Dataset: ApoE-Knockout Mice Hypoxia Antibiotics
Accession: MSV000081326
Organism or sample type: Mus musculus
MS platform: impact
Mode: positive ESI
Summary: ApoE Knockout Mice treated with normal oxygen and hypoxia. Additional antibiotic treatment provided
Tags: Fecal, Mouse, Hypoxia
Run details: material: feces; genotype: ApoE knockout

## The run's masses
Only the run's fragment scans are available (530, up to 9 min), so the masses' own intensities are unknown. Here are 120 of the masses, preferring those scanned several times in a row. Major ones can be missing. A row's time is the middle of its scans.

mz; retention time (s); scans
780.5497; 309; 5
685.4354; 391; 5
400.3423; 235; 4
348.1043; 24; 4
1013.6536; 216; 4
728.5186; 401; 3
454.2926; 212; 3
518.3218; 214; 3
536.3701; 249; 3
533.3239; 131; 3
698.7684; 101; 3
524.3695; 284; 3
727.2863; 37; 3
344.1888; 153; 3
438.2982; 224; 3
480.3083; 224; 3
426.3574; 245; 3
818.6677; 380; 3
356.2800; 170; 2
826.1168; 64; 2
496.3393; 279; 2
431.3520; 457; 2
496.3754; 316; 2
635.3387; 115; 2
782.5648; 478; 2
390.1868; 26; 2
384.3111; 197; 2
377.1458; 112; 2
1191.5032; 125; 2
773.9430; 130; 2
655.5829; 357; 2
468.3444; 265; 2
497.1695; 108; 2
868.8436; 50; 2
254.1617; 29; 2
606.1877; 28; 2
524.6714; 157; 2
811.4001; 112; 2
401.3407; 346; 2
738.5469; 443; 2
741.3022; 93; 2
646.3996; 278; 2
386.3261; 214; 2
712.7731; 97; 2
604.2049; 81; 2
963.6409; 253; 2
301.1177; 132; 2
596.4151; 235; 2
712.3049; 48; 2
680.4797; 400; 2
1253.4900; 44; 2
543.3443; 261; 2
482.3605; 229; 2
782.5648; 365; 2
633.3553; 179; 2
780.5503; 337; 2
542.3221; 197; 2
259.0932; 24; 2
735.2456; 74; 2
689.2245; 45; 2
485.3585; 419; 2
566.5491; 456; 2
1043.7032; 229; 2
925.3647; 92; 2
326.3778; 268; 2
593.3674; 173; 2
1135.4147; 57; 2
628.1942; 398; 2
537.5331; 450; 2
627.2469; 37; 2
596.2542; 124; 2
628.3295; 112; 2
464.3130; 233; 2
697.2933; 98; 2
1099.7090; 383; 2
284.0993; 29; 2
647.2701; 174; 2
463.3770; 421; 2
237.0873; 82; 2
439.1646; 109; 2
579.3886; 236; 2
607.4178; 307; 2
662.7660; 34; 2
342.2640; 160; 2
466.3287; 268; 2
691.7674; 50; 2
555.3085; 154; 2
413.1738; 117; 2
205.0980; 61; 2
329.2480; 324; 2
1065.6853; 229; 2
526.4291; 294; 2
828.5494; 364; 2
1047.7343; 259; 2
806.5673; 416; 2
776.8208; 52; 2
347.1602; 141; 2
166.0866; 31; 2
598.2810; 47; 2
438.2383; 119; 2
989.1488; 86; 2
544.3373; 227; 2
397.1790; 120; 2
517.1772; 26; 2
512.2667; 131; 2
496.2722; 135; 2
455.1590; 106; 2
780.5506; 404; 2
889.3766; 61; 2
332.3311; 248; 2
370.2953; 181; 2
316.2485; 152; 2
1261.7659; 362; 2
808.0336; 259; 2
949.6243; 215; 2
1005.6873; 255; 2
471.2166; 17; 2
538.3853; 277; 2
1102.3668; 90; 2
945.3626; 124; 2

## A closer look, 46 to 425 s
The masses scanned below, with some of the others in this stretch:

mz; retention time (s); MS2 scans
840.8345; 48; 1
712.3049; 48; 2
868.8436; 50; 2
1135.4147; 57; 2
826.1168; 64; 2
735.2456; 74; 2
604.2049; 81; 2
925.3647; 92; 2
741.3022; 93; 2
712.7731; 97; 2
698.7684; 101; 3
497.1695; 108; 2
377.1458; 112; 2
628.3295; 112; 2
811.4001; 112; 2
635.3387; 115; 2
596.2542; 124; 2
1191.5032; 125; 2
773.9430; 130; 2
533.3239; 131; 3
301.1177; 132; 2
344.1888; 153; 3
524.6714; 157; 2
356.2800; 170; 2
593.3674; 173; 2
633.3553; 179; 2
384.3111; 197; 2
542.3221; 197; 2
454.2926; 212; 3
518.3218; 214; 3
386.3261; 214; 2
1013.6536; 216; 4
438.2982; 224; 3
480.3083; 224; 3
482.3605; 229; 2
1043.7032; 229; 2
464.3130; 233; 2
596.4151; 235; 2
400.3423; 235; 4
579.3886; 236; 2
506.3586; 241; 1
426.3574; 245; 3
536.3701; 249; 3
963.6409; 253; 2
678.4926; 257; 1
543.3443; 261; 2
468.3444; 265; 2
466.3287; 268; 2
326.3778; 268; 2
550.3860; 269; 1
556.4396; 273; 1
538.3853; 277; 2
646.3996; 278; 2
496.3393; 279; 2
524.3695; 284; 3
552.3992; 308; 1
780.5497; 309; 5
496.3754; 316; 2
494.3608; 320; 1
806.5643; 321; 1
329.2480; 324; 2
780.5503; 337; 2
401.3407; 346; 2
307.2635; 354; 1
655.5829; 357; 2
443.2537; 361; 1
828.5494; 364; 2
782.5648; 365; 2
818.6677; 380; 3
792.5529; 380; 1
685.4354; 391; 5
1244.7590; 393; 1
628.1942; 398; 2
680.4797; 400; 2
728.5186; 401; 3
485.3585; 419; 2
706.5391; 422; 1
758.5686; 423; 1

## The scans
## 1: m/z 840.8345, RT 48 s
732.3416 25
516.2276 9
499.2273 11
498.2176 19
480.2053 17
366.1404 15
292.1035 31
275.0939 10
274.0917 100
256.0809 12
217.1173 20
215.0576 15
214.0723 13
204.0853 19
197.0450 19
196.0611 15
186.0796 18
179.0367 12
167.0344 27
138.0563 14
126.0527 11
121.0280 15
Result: No confident match or formula.

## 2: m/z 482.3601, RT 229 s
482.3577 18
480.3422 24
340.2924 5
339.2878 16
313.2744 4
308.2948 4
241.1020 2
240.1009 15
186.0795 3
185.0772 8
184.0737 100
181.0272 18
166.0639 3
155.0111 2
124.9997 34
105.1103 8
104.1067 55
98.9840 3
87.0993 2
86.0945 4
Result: Tentative: LPC O-16:0 (C24H52NO6P, [M+H]+).
Peaks: 482.3577 C24H53NO6P+ (precursor); 184.0737 C5H15NO4P+; 124.9997 C2H6O4P+; 104.1067 C5H14NO+

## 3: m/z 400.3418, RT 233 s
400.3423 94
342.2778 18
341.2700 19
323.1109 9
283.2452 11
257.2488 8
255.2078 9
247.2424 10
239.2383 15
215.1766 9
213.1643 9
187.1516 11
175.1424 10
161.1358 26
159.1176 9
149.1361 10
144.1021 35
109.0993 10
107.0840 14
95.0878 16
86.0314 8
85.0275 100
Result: Fragments are those of a acylcarnitine. Mass fits CAR 16:0, C23H45NO4, as [M+H]+. The spectrum gives chain length, not branching or attachment site.
Peaks: 400.3423 C23H46NO4+ (precursor); 341.2700 C20H37O4+ (C3H9N lost); 257.2488 C16H33O2+ (C7H13NO2 lost); 239.2383 C16H31O+ (C7H15NO3 lost); 213.1643 C16H21+; 159.1176 C12H15+; 144.1021 C7H14NO2+; 85.0275 C4H5O2+

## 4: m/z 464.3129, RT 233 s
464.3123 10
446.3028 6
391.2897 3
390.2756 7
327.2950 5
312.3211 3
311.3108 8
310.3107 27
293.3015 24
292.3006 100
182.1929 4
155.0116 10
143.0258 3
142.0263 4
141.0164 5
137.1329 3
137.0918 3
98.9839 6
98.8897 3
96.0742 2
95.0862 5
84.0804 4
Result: Likely formula C23H46NO6P ([M+H]+, ion C23H47NO6P+). Confidence 0.95. Likely class: Glycerophospholipids.
Ranked candidates for C23H46NO6P [M+H]+: CCCCCC=CCC=CCCCCCCCCNCCOP(=O)(O)OCC(O)CO (in silico), p=0.14; not listed, p=0.86
Peaks: 464.3123 C23H47NO6P+ (precursor); 446.3028 C23H45NO5P+ (H2O lost); 390.2756 C20H41NO4P+ (C3H6O2 lost); 310.3107 C20H40NO+ (C3H7O5P lost); 292.3006 C20H38N+ (C3H9O6P lost); 98.9839 H4O4P+; 95.0862 C7H11+; 84.0804 C5H10N+

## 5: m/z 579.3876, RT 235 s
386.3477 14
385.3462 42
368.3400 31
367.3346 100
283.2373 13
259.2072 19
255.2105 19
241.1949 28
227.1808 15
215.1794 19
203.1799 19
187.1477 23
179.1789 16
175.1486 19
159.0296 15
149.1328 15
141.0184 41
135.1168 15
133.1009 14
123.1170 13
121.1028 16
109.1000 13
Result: Ion formula C33H55O8+; adduct and structure open. Confidence 0.99.
Peaks: 385.3462 C27H45O+ (C6H10O7 lost); 367.3346 C27H43+; 259.2072 C18H27O+; 255.2105 C19H27+; 241.1949 C18H25+; 227.1808 C17H23+; 215.1794 C16H23+; 203.1799 C15H23+; 187.1477 C14H19+; 179.1789 C13H23+; 175.1486 C13H19+; 159.0296 C6H7O5+; 149.1328 C11H17+; 141.0184 C6H5O4+; 135.1168 C10H15+; 133.1009 C10H13+; 123.1170 C9H15+; 109.1000 C8H13+

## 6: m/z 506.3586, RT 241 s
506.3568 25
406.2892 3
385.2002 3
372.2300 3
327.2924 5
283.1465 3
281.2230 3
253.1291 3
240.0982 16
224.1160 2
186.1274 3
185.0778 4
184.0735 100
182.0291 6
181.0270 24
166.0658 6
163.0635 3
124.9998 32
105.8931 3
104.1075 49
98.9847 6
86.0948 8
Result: [M+H]+ of LPC O-18:2, C26H52NO6P. Confidence 0.93.
Peaks: 506.3568 C26H53NO6P+ (precursor); 240.0982 C8H19NO5P+; 184.0735 C5H15NO4P+; 181.0270 C5H10O5P+; 166.0658 C12H8N+; 124.9998 C2H6O4P+; 104.1075 C5H14NO+; 98.9847 H4O4P+

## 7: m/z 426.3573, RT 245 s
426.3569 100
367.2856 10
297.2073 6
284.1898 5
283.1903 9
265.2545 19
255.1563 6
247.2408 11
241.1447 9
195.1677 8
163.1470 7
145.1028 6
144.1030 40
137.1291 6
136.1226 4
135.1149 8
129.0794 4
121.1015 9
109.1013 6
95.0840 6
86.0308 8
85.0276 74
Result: Level 3: CAR 18:1 | C25H47NO4 | [M+H]+. Double-bond position and branching are not determined.
Peaks: 426.3569 C25H48NO4+ (precursor); 367.2856 C22H39O4+ (C3H9N lost); 297.2073 C17H29O4+ (C8H19N lost); 283.1903 C16H27O4+ (C9H21N lost); 247.2408 C18H31+ (C7H17NO4 lost); 241.1447 C13H21O4+ (C12H27N lost); 163.1470 C12H19+; 121.1015 C9H13+; 109.1013 C8H13+; 85.0276 C4H5O2+

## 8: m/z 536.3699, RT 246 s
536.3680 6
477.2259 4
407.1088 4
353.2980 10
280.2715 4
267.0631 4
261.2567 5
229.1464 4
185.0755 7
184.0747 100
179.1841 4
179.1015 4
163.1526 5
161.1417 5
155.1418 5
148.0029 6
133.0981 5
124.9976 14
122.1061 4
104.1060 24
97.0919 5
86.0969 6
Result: Fragments are those of a lysophosphatidylcholine. Mass fits LPC 19:1, C27H54NO7P, as [M+H]+.
Peaks: 536.3680 C27H55NO7P+ (precursor); 267.0631 C9H16O7P+; 261.2567 C19H33+; 184.0747 C12H10NO+; 104.1060 C5H14NO+; 86.0969 C5H12N+

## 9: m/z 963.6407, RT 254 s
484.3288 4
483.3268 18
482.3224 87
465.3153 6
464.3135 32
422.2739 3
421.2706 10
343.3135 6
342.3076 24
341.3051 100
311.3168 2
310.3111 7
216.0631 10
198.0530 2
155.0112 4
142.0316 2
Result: Ion formula C46H97N2O14P2+; adduct and structure open. Confidence 0.95. Likely class: Glycerophospholipids.
Peaks: 482.3224 C23H49NO7P+; 341.3051 C21H41O3+; 310.3111 C20H40NO+; 216.0631 C5H15NO6P+; 155.0112 C3H8O5P+

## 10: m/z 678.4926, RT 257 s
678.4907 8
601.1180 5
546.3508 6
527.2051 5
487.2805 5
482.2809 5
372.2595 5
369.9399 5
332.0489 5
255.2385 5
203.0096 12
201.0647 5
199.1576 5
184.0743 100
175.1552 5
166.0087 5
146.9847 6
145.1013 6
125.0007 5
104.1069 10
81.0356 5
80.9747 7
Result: Fragments with one fitting formula: 145.1013 C11H13+, 104.1069 C5H14NO+.

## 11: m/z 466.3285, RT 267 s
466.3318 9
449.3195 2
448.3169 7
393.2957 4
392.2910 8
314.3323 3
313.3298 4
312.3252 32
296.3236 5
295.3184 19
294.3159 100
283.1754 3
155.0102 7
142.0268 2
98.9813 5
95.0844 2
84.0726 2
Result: Likely formula C23H48NO6P ([M+H]+, ion C23H49NO6P+). Confidence 0.96.
Ranked candidates for C23H48NO6P [M+H]+: CCCCCCCCC=CCCCCCCCCNCCOP(=O)(O)OCC(O)CO (in silico), p=0.09; not listed, p=0.91
Peaks: 466.3318 C23H49NO6P+ (precursor); 448.3169 C23H47NO5P+ (H2O lost); 392.2910 C20H43NO4P+ (C3H6O2 lost); 312.3252 C20H42NO+ (C3H7O5P lost); 294.3159 C20H40N+ (C3H9O6P lost); 155.0102 C3H8O5P+

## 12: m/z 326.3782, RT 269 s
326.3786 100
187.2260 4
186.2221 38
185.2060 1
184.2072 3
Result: [M]+ of C22H48N: Didecyl-dimethylammonium, CCCCCCCCCC[N+](C)(C)CCCCCCCCCC, or an isomer much like it. Confidence 0.95.
Ranked candidates for C22H48N [M]+: Didecyl-dimethylammonium, CCCCCCCCCC[N+](C)(C)CCCCCCCCCC, p=0.48; not listed, p=0.52
Peaks: 326.3786 C22H48N+ (precursor); 186.2221 C12H28N+ (C10H20 lost)

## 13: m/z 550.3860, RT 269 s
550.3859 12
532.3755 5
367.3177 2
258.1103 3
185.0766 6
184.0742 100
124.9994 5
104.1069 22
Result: lysophosphatidylcholine; LPC 20:1; C28H56NO7P; [M+H]+.
Peaks: 550.3859 C28H57NO7P+ (precursor); 532.3755 C28H55NO6P+ (H2O lost); 184.0742 C5H15NO4P+; 124.9994 C2H6O4P+; 104.1069 C5H14NO+

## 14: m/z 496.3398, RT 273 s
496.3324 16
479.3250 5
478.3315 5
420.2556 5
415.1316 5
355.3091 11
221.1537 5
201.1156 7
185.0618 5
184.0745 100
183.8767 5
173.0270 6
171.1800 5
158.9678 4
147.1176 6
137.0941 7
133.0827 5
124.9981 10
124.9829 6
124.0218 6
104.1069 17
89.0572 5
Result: [M+H]+ of LPC 16:0, C24H50NO7P (rule-based lipid annotation).
Peaks: 478.3315 C24H49NO6P+ (H2O lost); 221.1537 C14H21O2+; 158.9678 CH4O7P+; 147.1176 C11H15+; 104.1069 C5H14NO+

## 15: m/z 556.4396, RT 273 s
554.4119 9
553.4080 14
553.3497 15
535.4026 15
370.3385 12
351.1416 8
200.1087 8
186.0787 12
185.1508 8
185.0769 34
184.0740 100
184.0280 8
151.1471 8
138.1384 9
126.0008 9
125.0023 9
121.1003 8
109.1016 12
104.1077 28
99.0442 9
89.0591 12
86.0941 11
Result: Fragments with one fitting formula: 121.1003 C9H13+, 109.1016 C8H13+, 104.1077 C5H14NO+, 89.0591 C4H9O2+. Commonly read as 104.1077 (choline), though other structures fit.

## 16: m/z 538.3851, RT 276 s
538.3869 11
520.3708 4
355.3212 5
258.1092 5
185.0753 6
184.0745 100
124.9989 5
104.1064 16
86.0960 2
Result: Lipid: LPC 19:0 (C27H56NO7P, [M+H]+).
Peaks: 538.3869 C27H57NO7P+ (precursor); 355.3212 C22H43O3+ (C5H14NO4P lost); 258.1092 C8H21NO6P+; 124.9989 C2H6O4P+; 104.1064 C5H14NO+

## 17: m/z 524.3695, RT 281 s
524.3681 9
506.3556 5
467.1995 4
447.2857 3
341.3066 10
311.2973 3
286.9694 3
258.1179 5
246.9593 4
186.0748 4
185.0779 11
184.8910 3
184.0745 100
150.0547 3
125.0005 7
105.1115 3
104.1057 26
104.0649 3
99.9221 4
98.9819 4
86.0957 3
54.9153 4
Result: Level 3: LPC 18:0 | C26H54NO7P | [M+H]+. The spectrum gives chain length, not branching or attachment site.
Peaks: 524.3681 C26H55NO7P+ (precursor); 341.3066 C21H41O3+ (C5H14NO4P lost); 125.0005 C2H6O4P+

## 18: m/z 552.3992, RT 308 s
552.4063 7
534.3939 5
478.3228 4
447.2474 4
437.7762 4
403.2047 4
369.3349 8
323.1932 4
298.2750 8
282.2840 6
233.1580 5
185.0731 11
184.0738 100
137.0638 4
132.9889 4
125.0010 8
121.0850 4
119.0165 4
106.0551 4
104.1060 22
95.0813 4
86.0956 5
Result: LPC 20:0, C28H58NO7P, [M+H]+; lysophosphatidylcholine by its class-specific fragments.
Peaks: 552.4063 C28H59NO7P+ (precursor); 534.3939 C28H57NO6P+ (H2O lost); 369.3349 C23H45O3+ (C5H14NO4P lost); 298.2750 C18H36NO2+; 184.0738 C5H15NO4P+; 104.1060 C5H14NO+; 86.0956 C5H12N+

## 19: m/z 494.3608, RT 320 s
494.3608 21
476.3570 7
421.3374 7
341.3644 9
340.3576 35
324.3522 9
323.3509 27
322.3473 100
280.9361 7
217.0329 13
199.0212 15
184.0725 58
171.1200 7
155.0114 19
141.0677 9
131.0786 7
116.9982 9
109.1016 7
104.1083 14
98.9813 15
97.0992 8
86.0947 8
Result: Likely formula C25H52NO6P ([M+H]+, ion C25H53NO6P+). Confidence 0.94. Likely class: Glycerophospholipids.
Peaks: 494.3608 C25H53NO6P+ (precursor); 340.3576 C22H46NO+ (C3H7O5P lost); 322.3473 C22H44N+ (C3H9O6P lost); 184.0725 C5H15NO4P+; 155.0114 C3H8O5P+; 141.0677 C4H14O3P+; 109.1016 C8H13+

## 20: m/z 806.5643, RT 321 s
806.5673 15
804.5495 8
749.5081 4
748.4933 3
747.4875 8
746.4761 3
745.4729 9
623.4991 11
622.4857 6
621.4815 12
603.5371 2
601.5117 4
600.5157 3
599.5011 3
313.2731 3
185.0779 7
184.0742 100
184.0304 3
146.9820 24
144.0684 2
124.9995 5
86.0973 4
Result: Likely formula C46H80NO8P ([M+H]+, ion C46H81NO8P+). Confidence 0.91.
Peaks: 806.5673 C46H81NO8P+ (precursor); 749.5081 C43H74O8P+ (C3H7N lost); 621.4815 C34H70O7P+ (C12H11NO lost); 184.0742 C5H15NO4P+; 124.9995 C2H6O4P+; 86.0973 C5H12N+

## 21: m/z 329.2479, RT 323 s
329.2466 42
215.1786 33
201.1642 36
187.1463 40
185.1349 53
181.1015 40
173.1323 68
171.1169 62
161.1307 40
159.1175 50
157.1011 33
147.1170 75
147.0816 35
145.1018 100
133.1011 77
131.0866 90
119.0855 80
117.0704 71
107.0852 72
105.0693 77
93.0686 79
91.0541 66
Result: Ion formula C22H33O2+; adduct and structure open. Confidence 1.00.
Peaks: 329.2466 C22H33O2+ (precursor); 215.1786 C16H23+ (C6H10O2 lost); 201.1642 C15H21+ (C7H12O2 lost); 173.1323 C13H17+ (C9H16O2 lost); 171.1169 C13H15+ (C9H18O2 lost); 159.1175 C12H15+ (C10H18O2 lost); 157.1011 C12H13+ (C10H20O2 lost); 147.1170 C11H15+ (C11H18O2 lost); 145.1018 C11H13+ (C11H20O2 lost); 133.1011 C10H13+ (C12H20O2 lost); 119.0855 C9H11+; 117.0704 C9H9+; 107.0852 C8H11+; 105.0693 C8H9+; 91.0541 C7H7+

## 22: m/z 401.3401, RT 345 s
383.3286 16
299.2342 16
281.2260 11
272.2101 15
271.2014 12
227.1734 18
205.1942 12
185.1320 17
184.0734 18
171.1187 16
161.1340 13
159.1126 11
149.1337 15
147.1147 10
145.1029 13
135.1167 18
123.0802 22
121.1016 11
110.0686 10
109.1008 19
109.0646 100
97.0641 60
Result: Ion formula C27H45O2+; adduct and structure open. Confidence 0.99.
Ranked candidates for C27H44O2 [M+H]+: 3-oxocholest-4-en-26-ol, CC(CO)CCCC(C)C1CCC2C3CCC4=CC(=O)CCC4(C)C3CCC12C, p=0.05; 7-alpha-hydroxy-4-cholesten-3-one, CC(C)CCCC(C)C1CCC2C3C(O)CC4=CC(=O)CCC4(C)C3CCC12C, p=0.05; CC(C)CC(O)CC(C)C1CCC2C3CCC4=CC(=O)CCC4(C)C3CCC12C, p=0.04; not listed, p=0.86
Peaks: 383.3286 C27H43O+ (H2O lost); 205.1942 C15H25+ (C12H20O2 lost); 185.1320 C14H17+; 135.1167 C10H15+; 123.0802 C8H11O+; 121.1016 C9H13+; 109.1008 C8H13+; 109.0646 C7H9O+; 97.0641 C6H9O+

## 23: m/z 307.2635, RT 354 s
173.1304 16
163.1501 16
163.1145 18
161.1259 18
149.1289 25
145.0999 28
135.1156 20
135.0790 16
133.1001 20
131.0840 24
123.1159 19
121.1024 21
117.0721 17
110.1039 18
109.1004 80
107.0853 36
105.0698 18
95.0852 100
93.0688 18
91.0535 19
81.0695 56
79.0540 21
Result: Ion formula C20H35O2+; adduct and structure open. Confidence 0.99.
Peaks: 133.1001 C10H13+ (C10H22O2 lost); 123.1159 C9H15+ (C11H20O2 lost); 109.1004 C8H13+ (C12H22O2 lost); 107.0853 C8H11+; 105.0698 C8H9+; 95.0852 C7H11+; 93.0688 C7H9+; 91.0535 C7H7+; 81.0695 C6H9+; 79.0540 C6H7+

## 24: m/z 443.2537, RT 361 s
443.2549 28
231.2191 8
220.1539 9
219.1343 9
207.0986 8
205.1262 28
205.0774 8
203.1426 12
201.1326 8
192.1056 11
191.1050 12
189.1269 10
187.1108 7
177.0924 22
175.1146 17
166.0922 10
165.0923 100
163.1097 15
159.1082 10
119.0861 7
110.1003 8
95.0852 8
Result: Fragments with one fitting formula: 119.0861 C9H11+, 95.0852 C7H11+.

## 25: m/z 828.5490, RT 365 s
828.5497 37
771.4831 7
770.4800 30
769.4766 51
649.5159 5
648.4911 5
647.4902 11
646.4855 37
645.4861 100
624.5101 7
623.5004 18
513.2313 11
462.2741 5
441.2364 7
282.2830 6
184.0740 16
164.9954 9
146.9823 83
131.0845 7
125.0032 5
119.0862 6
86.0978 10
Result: Ion formula C46H80NNaO8P+; adduct and structure open. Confidence 0.98.
Peaks: 828.5497 C46H80NNaO8P+ (precursor); 769.4766 C43H71NaO8P+ (C3H9N lost); 146.9823 C2H5NaO4P+; 131.0845 C10H11+; 119.0862 C9H11+

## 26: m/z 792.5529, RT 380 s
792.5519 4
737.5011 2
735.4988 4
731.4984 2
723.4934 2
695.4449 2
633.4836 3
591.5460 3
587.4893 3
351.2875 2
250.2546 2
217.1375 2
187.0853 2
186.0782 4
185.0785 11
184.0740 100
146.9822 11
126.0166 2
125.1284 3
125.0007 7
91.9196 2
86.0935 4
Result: Likely formula C45H78NO8P ([M+H]+, ion C45H79NO8P+). Confidence 0.94. Likely class: Glycerophospholipids.
Peaks: 792.5519 C45H79NO8P+ (precursor); 184.0740 C5H15NO4P+; 125.0007 C2H6O4P+

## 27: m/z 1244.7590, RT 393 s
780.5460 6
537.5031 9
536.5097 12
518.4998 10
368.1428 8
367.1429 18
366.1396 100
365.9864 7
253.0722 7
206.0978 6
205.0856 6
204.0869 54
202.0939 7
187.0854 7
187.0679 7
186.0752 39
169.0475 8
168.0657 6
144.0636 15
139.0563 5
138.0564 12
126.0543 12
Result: [M+H]+ of C60H110N2O24; a weak lead is iGb4Cer t18:0/16:1, CCCCCCC=CCCCCCCCC(=O)NC(COC1OC(CO)C(OC2OC(CO)C(O)C(OC3OC(CO)C(O)C(OC4OC(CO)C(O)C(O)C4NC(C)=O)C3O)C2O)C(O)C1O)C(O)C(O)CCCCCCCCCCCCCC or something close to it. The selected precursor is its M+1 isotope peak. Confidence 0.50.

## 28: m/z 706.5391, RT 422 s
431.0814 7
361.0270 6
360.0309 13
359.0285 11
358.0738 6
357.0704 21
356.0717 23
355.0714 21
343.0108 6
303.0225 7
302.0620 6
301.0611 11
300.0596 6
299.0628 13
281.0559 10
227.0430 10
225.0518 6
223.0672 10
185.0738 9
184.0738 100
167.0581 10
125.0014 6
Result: Level 3: PC 30:0 | C38H76NO8P | [M+H]+. Only the total of carbons and double bonds is known.
Peaks: 225.0518 C7H14O6P+; 184.0738 C5H15NO4P+

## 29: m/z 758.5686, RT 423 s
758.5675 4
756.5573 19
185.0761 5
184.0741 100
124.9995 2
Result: phosphatidylcholine; PC 34:2; C42H80NO8P; [M+H]+.
Peaks: 758.5675 C42H81NO8P+ (precursor); 184.0741 C5H15NO4P+

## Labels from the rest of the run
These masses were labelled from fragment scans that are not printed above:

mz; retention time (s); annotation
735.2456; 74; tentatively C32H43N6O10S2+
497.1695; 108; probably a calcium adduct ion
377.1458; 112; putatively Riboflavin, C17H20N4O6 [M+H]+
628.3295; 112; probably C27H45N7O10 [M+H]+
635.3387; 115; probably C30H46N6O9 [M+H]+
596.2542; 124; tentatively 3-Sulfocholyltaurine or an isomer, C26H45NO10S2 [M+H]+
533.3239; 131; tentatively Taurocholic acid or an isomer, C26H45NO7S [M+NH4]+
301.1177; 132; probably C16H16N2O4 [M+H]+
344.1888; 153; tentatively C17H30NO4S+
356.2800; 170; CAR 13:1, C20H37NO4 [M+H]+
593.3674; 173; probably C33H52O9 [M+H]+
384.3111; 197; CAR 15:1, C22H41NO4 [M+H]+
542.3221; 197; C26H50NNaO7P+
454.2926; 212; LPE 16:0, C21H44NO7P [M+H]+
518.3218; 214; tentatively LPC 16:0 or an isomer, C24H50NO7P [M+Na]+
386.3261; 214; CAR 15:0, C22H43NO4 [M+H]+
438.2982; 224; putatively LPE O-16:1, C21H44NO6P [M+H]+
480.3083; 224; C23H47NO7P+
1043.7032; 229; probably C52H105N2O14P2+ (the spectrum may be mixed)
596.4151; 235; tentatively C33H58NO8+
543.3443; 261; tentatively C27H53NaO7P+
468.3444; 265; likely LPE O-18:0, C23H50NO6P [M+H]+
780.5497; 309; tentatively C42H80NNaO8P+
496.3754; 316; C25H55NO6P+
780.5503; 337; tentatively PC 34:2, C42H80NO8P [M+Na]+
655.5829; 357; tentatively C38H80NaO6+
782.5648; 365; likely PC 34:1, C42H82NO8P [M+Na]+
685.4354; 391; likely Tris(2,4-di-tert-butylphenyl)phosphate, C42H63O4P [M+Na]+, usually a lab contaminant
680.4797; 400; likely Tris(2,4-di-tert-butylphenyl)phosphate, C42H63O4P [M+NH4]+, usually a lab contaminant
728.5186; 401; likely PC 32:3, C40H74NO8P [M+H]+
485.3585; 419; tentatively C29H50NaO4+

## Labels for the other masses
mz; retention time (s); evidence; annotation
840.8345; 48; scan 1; unlabelled
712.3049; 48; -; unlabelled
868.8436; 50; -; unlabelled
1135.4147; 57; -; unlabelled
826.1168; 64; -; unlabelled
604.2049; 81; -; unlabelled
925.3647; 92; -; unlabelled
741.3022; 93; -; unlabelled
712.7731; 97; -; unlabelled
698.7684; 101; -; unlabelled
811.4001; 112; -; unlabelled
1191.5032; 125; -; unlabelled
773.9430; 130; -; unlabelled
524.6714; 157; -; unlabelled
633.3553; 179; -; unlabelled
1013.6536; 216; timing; probably [2M+Na]+ of the molecule that gives 518.3218 (tentatively LPC 16:0 or an isomer)
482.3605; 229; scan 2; tentatively LPC O-16:0 or an isomer, C24H52NO6P [M+H]+
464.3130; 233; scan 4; probably C23H46NO6P [M+H]+
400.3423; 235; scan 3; CAR 16:0, C23H45NO4 [M+H]+
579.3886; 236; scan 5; C33H55O8+
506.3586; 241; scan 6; LPC O-18:2, C26H52NO6P [M+H]+
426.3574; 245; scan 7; CAR 18:1, C25H47NO4 [M+H]+
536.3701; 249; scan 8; LPC 19:1, C27H54NO7P [M+H]+
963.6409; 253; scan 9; C46H97N2O14P2+
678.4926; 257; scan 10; unlabelled
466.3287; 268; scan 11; probably C23H48NO6P [M+H]+
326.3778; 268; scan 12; Didecyl-dimethylammonium or an isomer, C22H48N [M]+, usually a lab contaminant
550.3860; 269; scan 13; LPC 20:1, C28H56NO7P [M+H]+
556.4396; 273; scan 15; unlabelled
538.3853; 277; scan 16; LPC 19:0, C27H56NO7P [M+H]+
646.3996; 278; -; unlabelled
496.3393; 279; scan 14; LPC 16:0, C24H50NO7P [M+H]+
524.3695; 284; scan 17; LPC 18:0, C26H54NO7P [M+H]+
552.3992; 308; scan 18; LPC 20:0, C28H58NO7P [M+H]+
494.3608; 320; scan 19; probably C25H52NO6P [M+H]+
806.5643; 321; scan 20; probably C46H80NO8P [M+H]+
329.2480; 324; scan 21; C22H33O2+
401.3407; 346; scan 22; C27H45O2+
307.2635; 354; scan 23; C20H35O2+
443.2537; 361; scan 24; unlabelled
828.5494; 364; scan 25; C46H80NNaO8P+
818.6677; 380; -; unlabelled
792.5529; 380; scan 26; probably C45H78NO8P [M+H]+
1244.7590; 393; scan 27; perhaps an isotope peak of C60H111N2O24+
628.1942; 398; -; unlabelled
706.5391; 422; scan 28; PC 30:0, C38H76NO8P [M+H]+
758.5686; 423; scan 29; PC 34:2, C42H80NO8P [M+H]+

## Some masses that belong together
- At 214 s, 2 masses probably come from one molecule, tentatively LPC 16:0 or an isomer (C24H50NO7P): 518.3218 [M+Na]+ and 1013.6536 [2M+Na]+.